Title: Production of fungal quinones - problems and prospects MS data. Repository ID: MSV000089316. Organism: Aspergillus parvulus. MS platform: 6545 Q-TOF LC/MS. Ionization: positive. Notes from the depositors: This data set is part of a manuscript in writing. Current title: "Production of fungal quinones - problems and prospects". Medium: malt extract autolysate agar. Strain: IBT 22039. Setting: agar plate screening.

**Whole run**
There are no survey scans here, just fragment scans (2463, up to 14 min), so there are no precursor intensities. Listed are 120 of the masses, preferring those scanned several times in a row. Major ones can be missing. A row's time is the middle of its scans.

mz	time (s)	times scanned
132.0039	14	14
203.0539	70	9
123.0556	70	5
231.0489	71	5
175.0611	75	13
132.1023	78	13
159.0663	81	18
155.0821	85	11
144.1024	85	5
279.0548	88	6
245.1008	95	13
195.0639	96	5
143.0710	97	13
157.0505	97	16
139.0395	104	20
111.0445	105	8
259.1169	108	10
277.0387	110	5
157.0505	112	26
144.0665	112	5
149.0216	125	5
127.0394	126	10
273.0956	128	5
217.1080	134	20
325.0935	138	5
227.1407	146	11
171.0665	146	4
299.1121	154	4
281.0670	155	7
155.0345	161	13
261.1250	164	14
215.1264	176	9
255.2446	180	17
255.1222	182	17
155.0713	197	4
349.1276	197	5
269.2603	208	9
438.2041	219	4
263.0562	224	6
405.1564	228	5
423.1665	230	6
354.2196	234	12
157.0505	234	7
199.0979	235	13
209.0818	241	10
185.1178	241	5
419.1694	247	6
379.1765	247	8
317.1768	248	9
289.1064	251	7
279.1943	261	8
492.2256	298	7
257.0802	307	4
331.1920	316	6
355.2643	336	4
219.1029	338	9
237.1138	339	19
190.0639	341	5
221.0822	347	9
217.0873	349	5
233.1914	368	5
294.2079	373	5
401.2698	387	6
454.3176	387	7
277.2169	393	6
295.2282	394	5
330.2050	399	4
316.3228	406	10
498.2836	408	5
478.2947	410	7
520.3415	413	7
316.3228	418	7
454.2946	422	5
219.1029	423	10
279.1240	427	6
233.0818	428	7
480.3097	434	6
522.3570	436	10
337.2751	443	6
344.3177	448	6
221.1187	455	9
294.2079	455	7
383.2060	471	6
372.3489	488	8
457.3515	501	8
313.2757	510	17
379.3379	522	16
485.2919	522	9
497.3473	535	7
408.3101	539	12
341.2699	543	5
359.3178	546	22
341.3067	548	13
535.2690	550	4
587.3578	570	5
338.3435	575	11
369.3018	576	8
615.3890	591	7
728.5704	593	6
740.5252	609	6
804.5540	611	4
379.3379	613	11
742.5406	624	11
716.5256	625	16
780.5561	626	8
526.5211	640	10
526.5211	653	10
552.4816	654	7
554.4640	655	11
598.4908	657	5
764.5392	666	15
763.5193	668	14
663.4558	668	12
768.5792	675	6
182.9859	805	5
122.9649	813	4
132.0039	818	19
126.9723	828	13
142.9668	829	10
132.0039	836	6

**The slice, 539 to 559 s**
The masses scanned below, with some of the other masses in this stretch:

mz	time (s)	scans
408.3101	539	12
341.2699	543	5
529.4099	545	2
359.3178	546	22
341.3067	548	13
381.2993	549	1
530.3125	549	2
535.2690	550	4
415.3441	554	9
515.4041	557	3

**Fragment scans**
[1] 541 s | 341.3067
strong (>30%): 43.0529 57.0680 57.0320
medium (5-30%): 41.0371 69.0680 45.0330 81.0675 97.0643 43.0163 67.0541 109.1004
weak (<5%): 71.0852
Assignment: Composition C21H41O3+; not identified further. A better scan would help confirm this. Much of the strong signal is not assigned to this ion.

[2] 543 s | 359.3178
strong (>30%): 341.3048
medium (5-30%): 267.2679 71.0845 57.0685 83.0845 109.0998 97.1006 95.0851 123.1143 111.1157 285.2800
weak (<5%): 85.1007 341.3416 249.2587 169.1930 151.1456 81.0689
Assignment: Probably MG 18:0, C21H42O4, as [M+H]+.

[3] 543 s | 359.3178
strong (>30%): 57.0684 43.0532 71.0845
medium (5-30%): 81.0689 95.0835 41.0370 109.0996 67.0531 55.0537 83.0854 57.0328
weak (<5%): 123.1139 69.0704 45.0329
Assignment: Likely formula C21H42O4 ([M+H]+, ion C21H43O4+). Likely class: Glycerolipids.
Fragment ions: 109.0996 = C8H13+ | 83.0854 = C6H11+ | 81.0689 = C6H9+ | 71.0845 = C5H11+ | 67.0531 = C5H7+ | 57.0328 = C3H5O+ | 55.0537 = C4H7+ | 43.0532 = C3H7+

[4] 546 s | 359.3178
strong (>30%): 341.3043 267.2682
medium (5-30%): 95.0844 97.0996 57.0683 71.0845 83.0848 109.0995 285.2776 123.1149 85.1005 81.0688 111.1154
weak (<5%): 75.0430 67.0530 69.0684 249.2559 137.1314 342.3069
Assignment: Probably MG 18:0, C21H42O4, as [M+H]+.
Fragment ions: 341.3043 = C21H41O3+ (H2O lost) | 285.2776 = C18H37O2+ (C3H6O2 lost) | 111.1154 = C8H15+ | 109.0995 = C8H13+ | 97.0996 = C7H13+ | 95.0844 = C7H11+ | 85.1005 = C6H13+ | 83.0848 = C6H11+ | 81.0688 = C6H9+ | 75.0430 = C3H7O2+ | 71.0845 = C5H11+

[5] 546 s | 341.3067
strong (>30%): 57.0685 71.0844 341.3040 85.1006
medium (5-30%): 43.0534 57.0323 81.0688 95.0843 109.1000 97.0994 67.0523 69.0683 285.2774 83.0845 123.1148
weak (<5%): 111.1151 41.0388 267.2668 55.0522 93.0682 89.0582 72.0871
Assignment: Elutes with scan 2, and the two masses fit one molecule, C21H42O4, as [M+H]+ there and [M+H-H2O]+ here. Probably MG 18:0, C21H42O4, as [M+H-H2O]+.
Fragment ions: 341.3040 = C21H41O3+ (precursor) | 285.2774 = C18H37O2+ (C3H4O lost) | 109.1000 = C8H13+ | 95.0843 = C7H11+ | 85.1006 = C6H13+ | 83.0845 = C6H11+ | 81.0688 = C6H9+ | 71.0844 = C5H11+ | 57.0685 = C4H9+ | 57.0323 = C3H5O+ | 43.0534 = C3H7+

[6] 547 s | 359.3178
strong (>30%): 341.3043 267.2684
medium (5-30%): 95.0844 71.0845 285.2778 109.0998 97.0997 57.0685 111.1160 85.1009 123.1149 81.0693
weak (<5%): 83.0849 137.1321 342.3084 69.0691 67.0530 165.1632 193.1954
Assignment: Probably MG 18:0, C21H42O4, as [M+H]+.
Fragment ions: 341.3043 = C21H41O3+ (H2O lost) | 285.2778 = C18H37O2+ (C3H6O2 lost) | 137.1321 = C10H17+ | 111.1160 = C8H15+ | 109.0998 = C8H13+ | 97.0997 = C7H13+ | 95.0844 = C7H11+ | 85.1009 = C6H13+ | 83.0849 = C6H11+ | 81.0693 = C6H9+ | 71.0845 = C5H11+ | 57.0685 = C4H9+

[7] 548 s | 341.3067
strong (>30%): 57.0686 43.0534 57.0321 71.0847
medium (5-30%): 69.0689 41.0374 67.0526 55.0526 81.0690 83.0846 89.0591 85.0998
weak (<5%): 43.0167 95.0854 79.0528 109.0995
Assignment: Appears at about the same time as scan 2, and the two masses fit one molecule, C21H42O4, as [M+H]+ there and [M+H-H2O]+ here. So this ion is probably C21H41O3+.
Fragment ions: 85.0998 = C6H13+ | 83.0846 = C6H11+ | 81.0690 = C6H9+ | 71.0847 = C5H11+ | 69.0689 = C5H9+ | 57.0686 = C4H9+ | 43.0534 = C3H7+ | 43.0167 = C2H3O+ | 41.0374 = C3H5+
Chance of each structure for C21H40O3 [M+H]+: 0.33 Glycidyl stearate, CCCCCCCCCCCCCCCCCC(=O)OCC1CO1 | 0.04 oxiran-2-ylmethyl 16-methylheptadecanoate, CC(C)CCCCCCCCCCCCCCC(=O)OCC1CO1 | 0.04 oxiran-2-ylmethyl 2-octyldecanoate, CCCCCCCCC(CCCCCCCC)C(=O)OCC1CO1 | 0.59 not listed

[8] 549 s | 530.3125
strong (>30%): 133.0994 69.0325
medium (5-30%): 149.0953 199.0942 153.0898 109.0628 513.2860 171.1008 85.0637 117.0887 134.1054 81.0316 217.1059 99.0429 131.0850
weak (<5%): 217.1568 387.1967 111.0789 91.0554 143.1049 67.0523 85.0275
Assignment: Best ion formula, uncertain: C30H44NO7+. This ion alone may not settle the call.
Fragment ions: 217.1568 = C15H21O+ | 217.1059 = C10H17O5+ | 199.0942 = C10H15O4+ | 171.1008 = C9H15O3+ | 153.0898 = C9H13O2+ | 149.0953 = C10H13O+ | 133.0994 = C10H13+ | 131.0850 = C10H11+ | 111.0789 = C7H11O+ | 99.0429 = C5H7O2+ | 85.0637 = C5H9O+ | 69.0325 = C4H5O+

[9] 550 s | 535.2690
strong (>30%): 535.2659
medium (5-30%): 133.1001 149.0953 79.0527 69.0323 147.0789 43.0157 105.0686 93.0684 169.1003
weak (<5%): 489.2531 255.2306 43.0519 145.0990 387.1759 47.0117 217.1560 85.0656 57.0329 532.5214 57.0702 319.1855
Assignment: Likely formula C30H40O7 ([M+Na]+, ion C30H40NaO7+).
Fragment ions: 535.2659 = C30H40NaO7+ (precursor) | 319.1855 = C17H28NaO4+ | 255.2306 = C16H31O2+ | 217.1560 = C13H22NaO+ | 169.1003 = C13H13+ | 149.0953 = C10H13O+ | 147.0789 = C10H11O+ | 133.1001 = C10H13+ | 105.0686 = C8H9+ | 93.0684 = C7H9+ | 69.0323 = C4H5O+ | 57.0702 = C4H9+ | 57.0329 = C3H5O+ | 47.0117 = CH3O2+
Chance of each structure for C30H40O7 [M+Na]+: 0.21 CC(=O)OC1C2C(C)(C)C(=O)C=CC2(C)C2CCC3(C)C(=CCC3C3COC(=O)C3)C2(C)C1OC(C)=O | 0.06 CC(=CC(O)CC(C)C1CC(=O)C2(C)C3=C(C(=O)CC12C)C1(C)CCC(=O)C(C)(C)C1CC3=O)C(=O)O | 0.06 CCCC=CC=CC=CC(=O)OC12CC(C)C34C=C(C)C(O)C3(O)C(O)C(CO)=CC(C4=O)C1C2(C)C | 0.03 CCCC=CC=CC=CC(=O)OCC1(C)C2CC(C)C34C=C(C)C(O)C3(O)C(O)C(CO)=CC(C4=O)C21 | 0.64 not listed

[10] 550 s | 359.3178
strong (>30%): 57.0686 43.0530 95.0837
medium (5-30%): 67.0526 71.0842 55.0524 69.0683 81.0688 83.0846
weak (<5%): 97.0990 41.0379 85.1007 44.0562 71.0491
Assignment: Composition C21H43O4+; not identified further. Likely class: Glycerolipids. A better scan would help confirm this.
Fragment ions: 85.1007 = C6H13+ | 83.0846 = C6H11+ | 81.0688 = C6H9+ | 71.0842 = C5H11+ | 57.0686 = C4H9+ | 43.0530 = C3H7+ | 41.0379 = C3H5+

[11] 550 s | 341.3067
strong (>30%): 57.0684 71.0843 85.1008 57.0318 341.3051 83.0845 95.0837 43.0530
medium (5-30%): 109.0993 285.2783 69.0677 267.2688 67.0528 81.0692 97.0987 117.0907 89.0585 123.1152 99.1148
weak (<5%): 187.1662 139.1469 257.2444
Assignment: Comes out with scan 2, and the two masses fit one molecule, C21H42O4, as [M+H]+ there and [M+H-H2O]+ here. That would make the ion C21H41O3+.
Fragment ions: 341.3051 = C21H41O3+ (precursor) | 285.2783 = C18H37O2+ (C3H4O lost) | 139.1469 = C10H19+ | 123.1152 = C9H15+ | 117.0907 = C6H13O2+ | 85.1008 = C6H13+ | 83.0845 = C6H11+ | 81.0692 = C6H9+ | 71.0843 = C5H11+ | 67.0528 = C5H7+ | 43.0530 = C3H7+

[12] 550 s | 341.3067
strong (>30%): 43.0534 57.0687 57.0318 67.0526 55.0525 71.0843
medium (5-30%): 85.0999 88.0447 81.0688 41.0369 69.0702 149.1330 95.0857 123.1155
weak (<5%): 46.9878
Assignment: Comes out with scan 2, and together they fit one molecule, C21H42O4, as [M+H]+ there and [M+H-H2O]+ here. The ion is then C21H41O3+.
Fragment ions: 123.1155 = C9H15+ | 95.0857 = C7H11+ | 85.0999 = C6H13+ | 81.0688 = C6H9+ | 71.0843 = C5H11+ | 69.0702 = C5H9+ | 57.0687 = C4H9+ | 43.0534 = C3H7+
Chance of each structure for C21H40O3 [M+H]+: 0.33 Glycidyl stearate, CCCCCCCCCCCCCCCCCC(=O)OCC1CO1 | 0.04 oxiran-2-ylmethyl 16-methylheptadecanoate, CC(C)CCCCCCCCCCCCCCC(=O)OCC1CO1 | 0.04 oxiran-2-ylmethyl 2-octyldecanoate, CCCCCCCCC(CCCCCCCC)C(=O)OCC1CO1 | 0.59 not listed

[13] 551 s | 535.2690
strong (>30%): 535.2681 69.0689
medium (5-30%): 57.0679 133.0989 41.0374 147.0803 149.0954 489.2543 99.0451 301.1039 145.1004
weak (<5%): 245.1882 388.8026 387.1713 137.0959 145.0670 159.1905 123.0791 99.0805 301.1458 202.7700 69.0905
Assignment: By mass alone: 149.0954 C10H13O+, 145.1004 C11H13+, 137.0959 C9H13O+, 99.0805 C6H11O+, 69.0689 C5H9+.

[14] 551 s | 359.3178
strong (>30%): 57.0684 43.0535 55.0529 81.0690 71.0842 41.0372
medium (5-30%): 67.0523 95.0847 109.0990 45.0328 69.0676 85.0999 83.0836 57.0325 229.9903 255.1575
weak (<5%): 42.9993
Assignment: Composition C21H43O4+; not identified further. Likely class: Glycerolipids. A better scan would help confirm this.
Fragment ions: 95.0847 = C7H11+ | 85.0999 = C6H13+ | 81.0690 = C6H9+ | 71.0842 = C5H11+ | 57.0325 = C3H5O+ | 55.0529 = C4H7+ | 45.0328 = C2H5O+ | 43.0535 = C3H7+

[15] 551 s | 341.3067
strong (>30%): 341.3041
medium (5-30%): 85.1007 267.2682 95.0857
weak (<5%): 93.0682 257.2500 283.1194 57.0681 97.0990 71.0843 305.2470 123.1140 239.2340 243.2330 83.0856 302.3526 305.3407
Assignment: Elutes with scan 2, and together they fit one molecule, C21H42O4, as [M+H]+ there and [M+H-H2O]+ here. The ion is then C21H41O3+.

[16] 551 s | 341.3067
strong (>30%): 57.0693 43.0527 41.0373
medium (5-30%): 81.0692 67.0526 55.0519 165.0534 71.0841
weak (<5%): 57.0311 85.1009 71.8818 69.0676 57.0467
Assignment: Elutes with scan 2, and together they fit one molecule, C21H42O4, as [M+H]+ there and [M+H-H2O]+ here. So this ion is probably C21H41O3+.
Fragment ions: 85.1009 = C6H13+ | 81.0692 = C6H9+ | 71.0841 = C5H11+ | 57.0693 = C4H9+ | 41.0373 = C3H5+

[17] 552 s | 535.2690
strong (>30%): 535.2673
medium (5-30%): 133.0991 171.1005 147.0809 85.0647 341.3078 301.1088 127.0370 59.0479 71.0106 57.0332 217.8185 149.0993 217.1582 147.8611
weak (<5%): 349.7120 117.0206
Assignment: By mass alone: 85.0647 C5H9O+, 59.0479 C3H7O+, 57.0332 C3H5O+.

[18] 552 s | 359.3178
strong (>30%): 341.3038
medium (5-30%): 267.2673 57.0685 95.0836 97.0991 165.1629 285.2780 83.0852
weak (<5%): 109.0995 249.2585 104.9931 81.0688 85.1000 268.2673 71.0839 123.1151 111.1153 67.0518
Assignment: Probably MG 18:0, C21H42O4, as [M+H]+.
Fragment ions: 341.3038 = C21H41O3+ (H2O lost) | 285.2780 = C18H37O2+ (C3H6O2 lost) | 267.2673 = C18H35O+ (C3H8O3 lost) | 165.1629 = C12H21+ | 109.0995 = C8H13+ | 83.0852 = C6H11+ | 57.0685 = C4H9+

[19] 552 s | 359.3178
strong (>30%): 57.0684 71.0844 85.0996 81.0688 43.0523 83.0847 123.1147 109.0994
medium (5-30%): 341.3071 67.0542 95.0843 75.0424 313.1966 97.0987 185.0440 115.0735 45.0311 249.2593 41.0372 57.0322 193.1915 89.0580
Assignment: Composition C21H43O4+; not identified further. A better scan would help confirm this.

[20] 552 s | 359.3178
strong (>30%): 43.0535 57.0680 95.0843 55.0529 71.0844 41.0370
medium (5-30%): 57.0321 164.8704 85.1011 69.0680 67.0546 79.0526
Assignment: Composition C21H43O4+; not identified further. A better scan would help confirm this.

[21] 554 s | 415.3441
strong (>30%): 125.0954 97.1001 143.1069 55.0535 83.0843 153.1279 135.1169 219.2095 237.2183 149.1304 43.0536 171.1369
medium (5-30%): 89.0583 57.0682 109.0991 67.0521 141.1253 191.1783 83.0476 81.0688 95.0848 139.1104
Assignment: Likely formula C24H46O5 ([M+H]+, ion C24H47O5+). Likely class: Fatty Acyls.
Fragment ions: 219.2095 = C16H27+ | 191.1783 = C14H23+ | 171.1369 = C10H19O2+ | 139.1104 = C9H15O+ | 135.1169 = C10H15+ | 125.0954 = C8H13O+ | 97.1001 = C7H13+ | 95.0848 = C7H11+ | 83.0843 = C6H11+ | 81.0688 = C6H9+ | 55.0535 = C4H7+ | 43.0536 = C3H7+

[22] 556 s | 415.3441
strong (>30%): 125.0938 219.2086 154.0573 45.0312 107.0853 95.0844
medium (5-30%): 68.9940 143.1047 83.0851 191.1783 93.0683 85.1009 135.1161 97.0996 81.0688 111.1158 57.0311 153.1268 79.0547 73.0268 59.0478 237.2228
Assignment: Likely formula C24H46O5 ([M+H]+, ion C24H47O5+). A better scan would help confirm this.
Fragment ions: 219.2086 = C16H27+ | 191.1783 = C14H23+ | 153.1268 = C10H17O+ | 143.1047 = C8H15O2+ | 135.1161 = C10H15+ | 111.1158 = C8H15+ | 107.0853 = C8H11+ | 97.0996 = C7H13+ | 95.0844 = C7H11+ | 93.0683 = C7H9+ | 85.1009 = C6H13+ | 83.0851 = C6H11+ | 81.0688 = C6H9+ | 79.0547 = C6H7+ | 59.0478 = C3H7O+

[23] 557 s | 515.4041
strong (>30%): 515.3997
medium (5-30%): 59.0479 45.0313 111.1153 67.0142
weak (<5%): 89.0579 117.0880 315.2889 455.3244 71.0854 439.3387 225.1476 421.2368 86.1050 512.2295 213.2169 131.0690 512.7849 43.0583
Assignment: By mass alone: 111.1153 C8H15+, 71.0854 C5H11+, 59.0479 C3H7O+.

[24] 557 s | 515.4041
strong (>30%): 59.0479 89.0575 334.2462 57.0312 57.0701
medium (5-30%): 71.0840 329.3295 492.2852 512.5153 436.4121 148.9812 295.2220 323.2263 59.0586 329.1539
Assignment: By mass alone: 59.0479 C3H7O+, 57.0701 C4H9+.

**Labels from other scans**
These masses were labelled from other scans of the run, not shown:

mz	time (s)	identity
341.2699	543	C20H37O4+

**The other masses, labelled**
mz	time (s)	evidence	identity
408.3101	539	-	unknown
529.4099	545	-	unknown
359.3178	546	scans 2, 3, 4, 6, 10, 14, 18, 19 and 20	likely MG 18:0, C21H42O4 [M+H]+
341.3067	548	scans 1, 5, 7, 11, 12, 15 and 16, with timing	probably [M+H-H2O]+ of the molecule that gives 359.3178 (likely MG 18:0)
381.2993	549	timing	probably [M+Na]+ of the molecule that gives 359.3178 (likely MG 18:0)
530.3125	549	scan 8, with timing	probably [M+NH4]+ of the molecule that gives 535.2690 (C30H40O7)
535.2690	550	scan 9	probably C30H40O7 [M+Na]+
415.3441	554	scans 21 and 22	probably C24H46O5 [M+H]+
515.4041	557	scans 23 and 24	unknown

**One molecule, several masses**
- At 546 s, 3 masses probably come from one molecule, likely MG 18:0 (C21H42O4): 359.3178 [M+H]+, 381.2993 [M+Na]+ and 341.3067 [M+H-H2O]+.
- At 550 s, 2 masses probably come from one molecule, C30H40O7: 535.2690 [M+Na]+ and 530.3125 [M+NH4]+.